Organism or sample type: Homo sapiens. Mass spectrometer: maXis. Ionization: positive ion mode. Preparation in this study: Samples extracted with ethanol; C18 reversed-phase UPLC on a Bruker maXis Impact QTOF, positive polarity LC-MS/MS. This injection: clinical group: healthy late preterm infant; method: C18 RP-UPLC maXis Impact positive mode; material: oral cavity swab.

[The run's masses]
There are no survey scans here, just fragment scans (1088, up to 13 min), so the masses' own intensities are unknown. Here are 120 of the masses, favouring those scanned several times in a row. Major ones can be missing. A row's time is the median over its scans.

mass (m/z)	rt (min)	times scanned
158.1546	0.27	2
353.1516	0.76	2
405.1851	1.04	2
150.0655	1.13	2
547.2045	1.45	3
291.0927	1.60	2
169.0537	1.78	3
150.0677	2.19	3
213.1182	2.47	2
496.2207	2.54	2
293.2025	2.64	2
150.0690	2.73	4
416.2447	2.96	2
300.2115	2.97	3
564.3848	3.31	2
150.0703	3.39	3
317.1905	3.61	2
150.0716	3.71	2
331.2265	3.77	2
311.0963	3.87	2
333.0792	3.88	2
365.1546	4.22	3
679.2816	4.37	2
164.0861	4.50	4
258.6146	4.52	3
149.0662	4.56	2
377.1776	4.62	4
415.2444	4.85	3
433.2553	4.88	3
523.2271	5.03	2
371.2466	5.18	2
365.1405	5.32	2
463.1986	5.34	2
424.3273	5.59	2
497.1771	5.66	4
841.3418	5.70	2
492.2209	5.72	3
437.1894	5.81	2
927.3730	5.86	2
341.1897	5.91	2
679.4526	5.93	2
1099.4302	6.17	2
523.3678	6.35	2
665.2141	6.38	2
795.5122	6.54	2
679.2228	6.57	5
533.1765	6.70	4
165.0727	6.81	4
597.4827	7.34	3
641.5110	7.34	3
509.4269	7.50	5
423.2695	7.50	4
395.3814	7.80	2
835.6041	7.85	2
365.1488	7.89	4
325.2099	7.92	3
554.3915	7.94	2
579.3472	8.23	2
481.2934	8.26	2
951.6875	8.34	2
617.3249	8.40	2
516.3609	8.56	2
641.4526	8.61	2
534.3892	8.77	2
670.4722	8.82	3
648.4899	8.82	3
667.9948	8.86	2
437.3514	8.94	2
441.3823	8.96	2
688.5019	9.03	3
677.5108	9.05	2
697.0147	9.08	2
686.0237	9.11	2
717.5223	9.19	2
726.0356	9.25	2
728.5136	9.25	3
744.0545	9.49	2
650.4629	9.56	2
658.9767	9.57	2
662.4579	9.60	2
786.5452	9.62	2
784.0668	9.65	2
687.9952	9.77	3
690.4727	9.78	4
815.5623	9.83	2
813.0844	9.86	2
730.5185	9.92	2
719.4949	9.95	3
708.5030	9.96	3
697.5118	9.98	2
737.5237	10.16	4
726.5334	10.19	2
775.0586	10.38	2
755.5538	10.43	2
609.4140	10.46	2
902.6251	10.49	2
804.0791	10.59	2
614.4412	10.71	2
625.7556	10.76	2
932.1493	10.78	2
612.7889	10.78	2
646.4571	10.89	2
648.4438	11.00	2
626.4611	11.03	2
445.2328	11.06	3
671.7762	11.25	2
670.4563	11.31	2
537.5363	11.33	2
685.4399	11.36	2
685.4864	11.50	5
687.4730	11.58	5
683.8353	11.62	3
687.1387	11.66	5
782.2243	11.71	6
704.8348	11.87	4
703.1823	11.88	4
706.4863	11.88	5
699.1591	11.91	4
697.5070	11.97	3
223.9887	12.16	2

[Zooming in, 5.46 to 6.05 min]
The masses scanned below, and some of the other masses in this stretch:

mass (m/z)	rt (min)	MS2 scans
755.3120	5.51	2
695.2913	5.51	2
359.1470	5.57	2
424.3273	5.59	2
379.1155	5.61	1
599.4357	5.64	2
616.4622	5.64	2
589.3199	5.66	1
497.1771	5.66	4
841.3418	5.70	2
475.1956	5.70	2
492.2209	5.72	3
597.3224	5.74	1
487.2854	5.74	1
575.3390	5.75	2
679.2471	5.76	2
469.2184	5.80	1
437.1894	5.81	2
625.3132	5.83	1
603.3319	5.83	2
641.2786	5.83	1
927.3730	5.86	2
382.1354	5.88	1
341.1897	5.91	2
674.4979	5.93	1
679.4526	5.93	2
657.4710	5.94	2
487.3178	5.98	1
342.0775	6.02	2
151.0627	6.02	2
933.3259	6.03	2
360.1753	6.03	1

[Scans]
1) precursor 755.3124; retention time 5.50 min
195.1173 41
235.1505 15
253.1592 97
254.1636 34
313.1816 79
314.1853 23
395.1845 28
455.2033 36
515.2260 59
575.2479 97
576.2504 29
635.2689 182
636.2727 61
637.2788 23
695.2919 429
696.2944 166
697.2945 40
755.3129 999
Losses from the precursor: C2H4O2 to 695.2919, C6H12O6 to 575.2479.

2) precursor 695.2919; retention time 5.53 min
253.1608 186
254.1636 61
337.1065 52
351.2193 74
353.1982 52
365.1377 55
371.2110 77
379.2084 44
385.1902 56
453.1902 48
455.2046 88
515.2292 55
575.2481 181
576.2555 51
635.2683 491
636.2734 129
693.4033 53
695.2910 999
Ion C32H48NaO15+, likely [M+Na]+ of C32H48O15; structure open. This scan alone may not settle the call. Confidence 0.73.
Peaks:
- 695.2910: C32H48NaO15+ (precursor)
- 635.2683: C30H44NaO13+ (C2H4O2 lost)
- 455.2046: C24H32NaO7+
- 385.1902: C19H29O8+
- 371.2110: C19H31O7+
- 351.2193: C20H31O5+
- 253.1608: C18H21O+

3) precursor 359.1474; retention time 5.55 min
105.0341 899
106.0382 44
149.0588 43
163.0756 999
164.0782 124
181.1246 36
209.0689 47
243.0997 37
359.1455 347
Best ion formula, uncertain: C18H24NaO6+. Confidence 0.66.
Peaks:
- 359.1455: C18H24NaO6+ (precursor)
- 163.0756: C10H11O2+ (C8H13NaO4 lost)
- 105.0341: C7H5O+

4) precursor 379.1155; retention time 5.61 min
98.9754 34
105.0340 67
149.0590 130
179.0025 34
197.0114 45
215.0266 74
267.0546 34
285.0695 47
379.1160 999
Best ion formula, uncertain: C20H20NaO6+. This scan alone may not settle the call.

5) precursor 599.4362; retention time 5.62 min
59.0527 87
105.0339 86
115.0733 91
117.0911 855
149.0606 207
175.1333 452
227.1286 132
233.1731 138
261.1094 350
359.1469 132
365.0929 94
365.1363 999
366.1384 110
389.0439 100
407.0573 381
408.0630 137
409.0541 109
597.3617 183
Best ion formula, uncertain: C30H63O11+. This scan alone may not settle the call. Some main peaks are unassigned, so the spectrum may be mixed.

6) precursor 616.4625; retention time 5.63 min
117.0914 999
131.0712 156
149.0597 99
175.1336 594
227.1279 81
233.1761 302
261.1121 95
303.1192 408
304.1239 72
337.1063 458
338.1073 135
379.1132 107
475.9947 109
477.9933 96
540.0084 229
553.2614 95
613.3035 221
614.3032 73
Best ion formula, uncertain: C30H66NO11+. Another ion of the same compound would help confirm this. Confidence 0.69.
Peaks:
- 261.1121: C15H17O4+
- 233.1761: C12H25O4+
- 227.1279: C12H19O4+
- 175.1336: C9H19O3+
- 149.0597: C9H9O2+
- 131.0712: C6H11O3+
- 117.0914: C6H13O2+

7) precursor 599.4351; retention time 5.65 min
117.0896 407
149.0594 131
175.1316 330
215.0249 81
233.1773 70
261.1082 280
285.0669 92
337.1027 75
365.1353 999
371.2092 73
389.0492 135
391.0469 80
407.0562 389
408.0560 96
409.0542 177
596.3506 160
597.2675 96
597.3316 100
Best ion formula, uncertain: C30H63O11+. Some main peaks are unassigned, so the spectrum may be mixed.

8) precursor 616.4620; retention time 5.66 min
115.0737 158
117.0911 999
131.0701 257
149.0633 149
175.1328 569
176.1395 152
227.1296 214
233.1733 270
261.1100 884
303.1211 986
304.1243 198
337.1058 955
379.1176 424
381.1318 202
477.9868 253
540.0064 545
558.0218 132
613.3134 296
Best ion formula, uncertain: C30H66NO11+. Another ion of the same compound would help confirm this.

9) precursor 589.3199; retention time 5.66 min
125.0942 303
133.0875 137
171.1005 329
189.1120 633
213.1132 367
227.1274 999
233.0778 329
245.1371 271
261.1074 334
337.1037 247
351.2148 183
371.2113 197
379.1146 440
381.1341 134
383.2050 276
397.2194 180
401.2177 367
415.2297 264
Best ion formula, uncertain: C29H49O12+.
Peaks:
- 415.2297: C21H35O8+ (C8H14O4 lost)
- 401.2177: C20H33O8+ (C9H16O4 lost)
- 397.2194: C21H33O7+ (C8H16O5 lost)
- 383.2050: C20H31O7+
- 371.2113: C19H31O7+
- 351.2148: C20H31O5+
- 245.1371: C12H21O5+
- 227.1274: C12H19O4+
- 213.1132: C11H17O4+
- 189.1120: C9H17O4+
- 171.1005: C9H15O3+
- 133.0875: C6H13O3+

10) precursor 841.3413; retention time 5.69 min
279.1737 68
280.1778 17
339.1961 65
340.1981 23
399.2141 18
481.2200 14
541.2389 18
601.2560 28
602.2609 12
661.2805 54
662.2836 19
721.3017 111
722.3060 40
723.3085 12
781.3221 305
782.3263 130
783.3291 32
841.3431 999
Losses from the precursor: C2H4O2 to 781.3221, C6H12O6 to 661.2805.

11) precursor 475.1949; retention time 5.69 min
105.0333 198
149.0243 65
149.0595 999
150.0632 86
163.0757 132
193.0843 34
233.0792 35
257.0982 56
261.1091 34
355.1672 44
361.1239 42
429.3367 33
Ion C25H31O9+, likely [M+H]+ of C25H30O9; structure open. Confidence 0.86. Class: Benzene and substituted derivatives. Another ion of the same compound would help confirm this.
Peaks:
- 257.0982: C19H13O+
- 163.0757: C10H11O2+
- 149.0595: C9H9O2+
- 149.0243: C8H5O3+
- 105.0333: C7H5O+

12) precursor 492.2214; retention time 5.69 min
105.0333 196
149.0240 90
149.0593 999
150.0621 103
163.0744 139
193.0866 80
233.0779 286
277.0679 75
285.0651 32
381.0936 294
Appears at about the same time as scan 11, and together they fit one molecule, C25H30O9, as [M+H]+ there and [M+NH4]+ here. So this ion is probably C25H34NO9+.
Peaks:
- 277.0679: C14H13O6+
- 193.0866: C11H13O3+
- 163.0744: C10H11O2+
- 149.0593: C9H9O2+
- 149.0240: C8H5O3+
- 105.0333: C7H5O+

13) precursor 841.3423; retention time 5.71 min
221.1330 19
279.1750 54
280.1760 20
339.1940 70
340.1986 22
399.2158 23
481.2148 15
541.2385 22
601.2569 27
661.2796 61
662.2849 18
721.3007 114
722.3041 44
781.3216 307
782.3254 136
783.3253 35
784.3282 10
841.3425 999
Losses from the precursor: C2H4O2 to 781.3216, C6H12O6 to 661.2796.

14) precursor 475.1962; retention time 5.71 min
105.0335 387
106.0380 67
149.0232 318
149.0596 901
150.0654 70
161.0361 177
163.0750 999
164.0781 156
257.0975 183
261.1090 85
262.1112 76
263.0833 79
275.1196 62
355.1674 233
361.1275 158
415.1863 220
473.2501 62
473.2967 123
Ion C25H31O9+, likely [M+H]+ of C25H30O9; structure open. Confidence 0.84. Class: Benzene and substituted derivatives. Another ion of the same compound would help confirm this.
Peaks:
- 361.1275: C19H21O7+ (C6H10O2 lost)
- 257.0975: C19H13O+
- 163.0750: C10H11O2+
- 149.0596: C9H9O2+
- 149.0232: C8H5O3+
- 105.0335: C7H5O+

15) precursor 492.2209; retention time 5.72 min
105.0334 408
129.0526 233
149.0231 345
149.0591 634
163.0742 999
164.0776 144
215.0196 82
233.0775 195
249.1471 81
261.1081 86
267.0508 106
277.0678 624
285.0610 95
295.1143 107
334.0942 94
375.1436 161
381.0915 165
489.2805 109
Comes out with scan 11, and together they fit one molecule, C25H30O9, as [M+H]+ there and [M+NH4]+ here. The ion is then C25H34NO9+.
Peaks:
- 375.1436: C20H23O7+ (C5H11NO2 lost)
- 334.0942: C16H16NO7+ (C9H18O2 lost)
- 285.0610: C12H13O8+
- 267.0508: C12H11O7+
- 249.1471: C15H21O3+
- 215.0196: C8H7O7+
- 163.0742: C10H11O2+
- 149.0591: C9H9O2+
- 149.0231: C8H5O3+
- 105.0334: C7H5O+

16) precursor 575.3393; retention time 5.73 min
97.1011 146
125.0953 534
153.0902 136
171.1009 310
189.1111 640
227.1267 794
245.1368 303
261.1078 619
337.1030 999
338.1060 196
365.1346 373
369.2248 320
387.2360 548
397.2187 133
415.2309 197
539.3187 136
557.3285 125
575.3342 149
Best ion formula, uncertain: C29H51O11+. Confidence 0.72.
Peaks:
- 557.3285: C29H49O10+ (H2O lost)
- 539.3187: C29H47O9+ (2 H2O lost)
- 415.2309: C21H35O8+ (C8H16O3 lost)
- 397.2187: C21H33O7+ (C8H18O4 lost)
- 387.2360: C20H35O7+ (C9H16O4 lost)
- 369.2248: C20H33O6+
- 245.1368: C12H21O5+
- 227.1267: C12H19O4+
- 189.1111: C9H17O4+
- 171.1009: C9H15O3+
- 153.0902: C9H13O2+
- 125.0953: C8H13O+
- 97.1011: C7H13+

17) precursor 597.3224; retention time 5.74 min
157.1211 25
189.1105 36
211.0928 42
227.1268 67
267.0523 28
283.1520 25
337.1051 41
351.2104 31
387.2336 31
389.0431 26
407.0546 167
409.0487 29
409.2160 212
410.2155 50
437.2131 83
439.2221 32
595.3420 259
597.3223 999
Ion formula C29H50NaO11+; adduct and structure open. Confidence 0.95. Class: Glycerolipids. This scan alone may not settle the call.
Peaks:
- 597.3223: C29H50NaO11+ (precursor)
- 439.2221: C19H35O11+ (C10H15Na lost)
- 437.2131: C21H34NaO8+ (C8H16O3 lost)
- 409.2160: C20H34NaO7+ (C9H16O4 lost)
- 387.2336: C18H36NaO7+
- 267.0523: C12H11O7+
- 211.0928: C9H16NaO4+
- 189.1105: C9H17O4+
- 157.1211: C9H17O2+

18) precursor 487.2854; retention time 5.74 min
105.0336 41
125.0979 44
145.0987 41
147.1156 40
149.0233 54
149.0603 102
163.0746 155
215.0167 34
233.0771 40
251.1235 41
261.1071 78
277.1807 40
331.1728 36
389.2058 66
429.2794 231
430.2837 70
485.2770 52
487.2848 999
Tentative formulas, best first: C23H45NaO7P+, score 0.11. Fragments with one fitting formula: 125.0979 C8H13O+.

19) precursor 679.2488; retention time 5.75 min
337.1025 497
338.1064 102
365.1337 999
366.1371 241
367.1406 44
Tentative formulas, best first: C29H43O18+, score 0.36.

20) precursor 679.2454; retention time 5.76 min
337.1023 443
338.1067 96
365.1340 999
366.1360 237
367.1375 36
Tentative formulas, best first: C29H43O18+, score 0.48.

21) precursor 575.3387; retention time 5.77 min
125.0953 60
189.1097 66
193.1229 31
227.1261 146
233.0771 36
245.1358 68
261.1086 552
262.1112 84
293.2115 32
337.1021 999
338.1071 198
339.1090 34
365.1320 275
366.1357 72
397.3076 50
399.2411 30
Best ion formula, uncertain: C29H51O11+. Some main peaks are unassigned, so the spectrum may be mixed.

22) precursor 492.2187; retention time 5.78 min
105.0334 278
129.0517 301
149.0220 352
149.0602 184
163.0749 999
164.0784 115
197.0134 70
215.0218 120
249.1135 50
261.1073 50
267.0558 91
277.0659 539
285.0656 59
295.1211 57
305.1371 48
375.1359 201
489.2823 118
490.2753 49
Elutes with scan 11, and together they fit one molecule, C25H30O9, as [M+H]+ there and [M+NH4]+ here. The ion is then C25H34NO9+.
Peaks:
- 305.1371: C17H21O5+ (C8H13NO4 lost)
- 249.1135: C14H17O4+
- 163.0749: C10H11O2+
- 149.0602: C9H9O2+
- 149.0220: C8H5O3+
- 105.0334: C7H5O+

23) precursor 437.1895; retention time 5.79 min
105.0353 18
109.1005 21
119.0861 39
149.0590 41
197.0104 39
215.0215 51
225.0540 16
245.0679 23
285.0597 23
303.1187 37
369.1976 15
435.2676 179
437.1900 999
Best ion formula, uncertain: C24H30NaO6+. This scan alone may not settle the call.

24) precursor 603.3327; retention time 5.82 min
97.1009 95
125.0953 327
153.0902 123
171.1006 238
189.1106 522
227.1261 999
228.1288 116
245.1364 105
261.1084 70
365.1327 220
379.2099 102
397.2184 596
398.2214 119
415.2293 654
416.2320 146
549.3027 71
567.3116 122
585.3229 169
Best ion formula, uncertain: C30H51O12+. Another ion of the same compound would help confirm this. Confidence 0.87.
Peaks:
- 585.3229: C30H49O11+ (H2O lost)
- 567.3116: C30H47O10+ (2 H2O lost)
- 549.3027: C30H45O9+ (3 H2O lost)
- 415.2293: C21H35O8+ (C9H16O4 lost)
- 397.2184: C21H33O7+
- 379.2099: C21H31O6+
- 245.1364: C12H21O5+
- 227.1261: C12H19O4+
- 189.1106: C9H17O4+
- 171.1006: C9H15O3+
- 153.0902: C9H13O2+
- 125.0953: C8H13O+
- 97.1009: C7H13+

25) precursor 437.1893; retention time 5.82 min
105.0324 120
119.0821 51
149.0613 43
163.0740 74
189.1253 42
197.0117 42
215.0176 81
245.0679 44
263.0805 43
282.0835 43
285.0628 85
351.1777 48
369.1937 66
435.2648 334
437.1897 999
Best ion formula, uncertain: C24H30NaO6+. This scan alone may not settle the call.

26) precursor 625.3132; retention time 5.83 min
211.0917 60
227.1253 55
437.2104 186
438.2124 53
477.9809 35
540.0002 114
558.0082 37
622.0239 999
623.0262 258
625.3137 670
Best ion formula, uncertain: C30H50NaO12+. This scan alone may not settle the call. Some main peaks are unassigned, so the spectrum may be mixed.

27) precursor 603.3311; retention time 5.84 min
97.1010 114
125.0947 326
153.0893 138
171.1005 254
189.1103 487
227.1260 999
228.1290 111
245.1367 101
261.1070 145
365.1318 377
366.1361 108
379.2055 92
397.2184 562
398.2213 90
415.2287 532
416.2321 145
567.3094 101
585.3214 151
Best ion formula, uncertain: C30H51O12+. Another ion of the same compound would help confirm this. Confidence 0.86.
Peaks:
- 585.3214: C30H49O11+ (H2O lost)
- 415.2287: C21H35O8+ (C9H16O4 lost)
- 397.2184: C21H33O7+
- 245.1367: C12H21O5+
- 227.1260: C12H19O4+
- 189.1103: C9H17O4+
- 171.1005: C9H15O3+
- 125.0947: C8H13O+
- 97.1010: C7H13+

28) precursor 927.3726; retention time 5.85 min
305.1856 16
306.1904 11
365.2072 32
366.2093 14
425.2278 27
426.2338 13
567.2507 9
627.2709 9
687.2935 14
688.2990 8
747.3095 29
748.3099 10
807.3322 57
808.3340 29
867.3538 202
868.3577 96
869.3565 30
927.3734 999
Losses from the precursor: C2H4O2 to 867.3538, C6H12O6 to 747.3095.

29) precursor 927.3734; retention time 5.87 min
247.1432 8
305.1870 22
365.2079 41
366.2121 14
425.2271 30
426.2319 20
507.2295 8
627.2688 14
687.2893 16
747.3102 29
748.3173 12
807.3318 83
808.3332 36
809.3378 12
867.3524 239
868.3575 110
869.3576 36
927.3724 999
Losses from the precursor: C2H4O2 to 867.3524, C6H12O6 to 747.3102.

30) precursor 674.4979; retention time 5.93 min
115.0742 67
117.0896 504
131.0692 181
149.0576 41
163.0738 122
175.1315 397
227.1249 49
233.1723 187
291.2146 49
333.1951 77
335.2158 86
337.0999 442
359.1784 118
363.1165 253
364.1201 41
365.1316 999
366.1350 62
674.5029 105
Best ion formula, uncertain: C33H72NO12+.

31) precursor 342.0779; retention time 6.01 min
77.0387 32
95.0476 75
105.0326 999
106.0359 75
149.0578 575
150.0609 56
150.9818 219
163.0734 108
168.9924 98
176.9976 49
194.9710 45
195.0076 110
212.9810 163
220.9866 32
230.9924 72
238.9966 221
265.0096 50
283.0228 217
Reads as calcium adduct ion (CaC17H19N2OCl+). Confidence 0.55.

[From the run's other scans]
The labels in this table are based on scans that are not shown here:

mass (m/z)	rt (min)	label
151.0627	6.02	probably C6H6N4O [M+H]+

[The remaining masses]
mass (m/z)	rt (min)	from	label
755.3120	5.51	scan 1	no label
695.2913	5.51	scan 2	probably C32H48O15 [M+Na]+
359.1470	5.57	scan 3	tentatively C18H24NaO6+
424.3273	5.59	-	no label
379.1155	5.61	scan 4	tentatively C20H20NaO6+
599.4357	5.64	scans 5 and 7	tentatively C30H63O11+ (the spectrum may be mixed)
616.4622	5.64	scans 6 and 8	tentatively C30H66NO11+
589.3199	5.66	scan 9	tentatively C29H49O12+
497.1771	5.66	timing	probably [M+Na]+ of the molecule that gives 475.1956 (C25H30O9)
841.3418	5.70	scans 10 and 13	no label
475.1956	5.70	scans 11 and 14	probably C25H30O9 [M+H]+
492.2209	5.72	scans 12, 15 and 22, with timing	probably [M+NH4]+ of the molecule that gives 475.1956 (C25H30O9)
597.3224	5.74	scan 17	probably C29H50NaO11+
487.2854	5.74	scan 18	no label
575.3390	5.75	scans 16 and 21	tentatively C29H51O11+
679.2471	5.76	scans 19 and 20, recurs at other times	no label (perhaps background, or a peak's tail)
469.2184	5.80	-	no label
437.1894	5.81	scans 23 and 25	tentatively C24H30NaO6+
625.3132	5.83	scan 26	tentatively C30H50NaO12+ (the spectrum may be mixed)
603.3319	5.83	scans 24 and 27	tentatively C30H51O12+
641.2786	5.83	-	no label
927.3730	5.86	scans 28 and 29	no label
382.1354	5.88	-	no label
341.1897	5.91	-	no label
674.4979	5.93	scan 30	tentatively C33H72NO12+
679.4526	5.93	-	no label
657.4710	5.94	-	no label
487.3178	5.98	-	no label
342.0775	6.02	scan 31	probably a calcium adduct ion
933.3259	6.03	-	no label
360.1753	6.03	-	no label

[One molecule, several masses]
- At 5.70 min, 3 masses probably come from one molecule, C25H30O9: 475.1956 [M+H]+, 497.1771 [M+Na]+ and 492.2209 [M+NH4]+.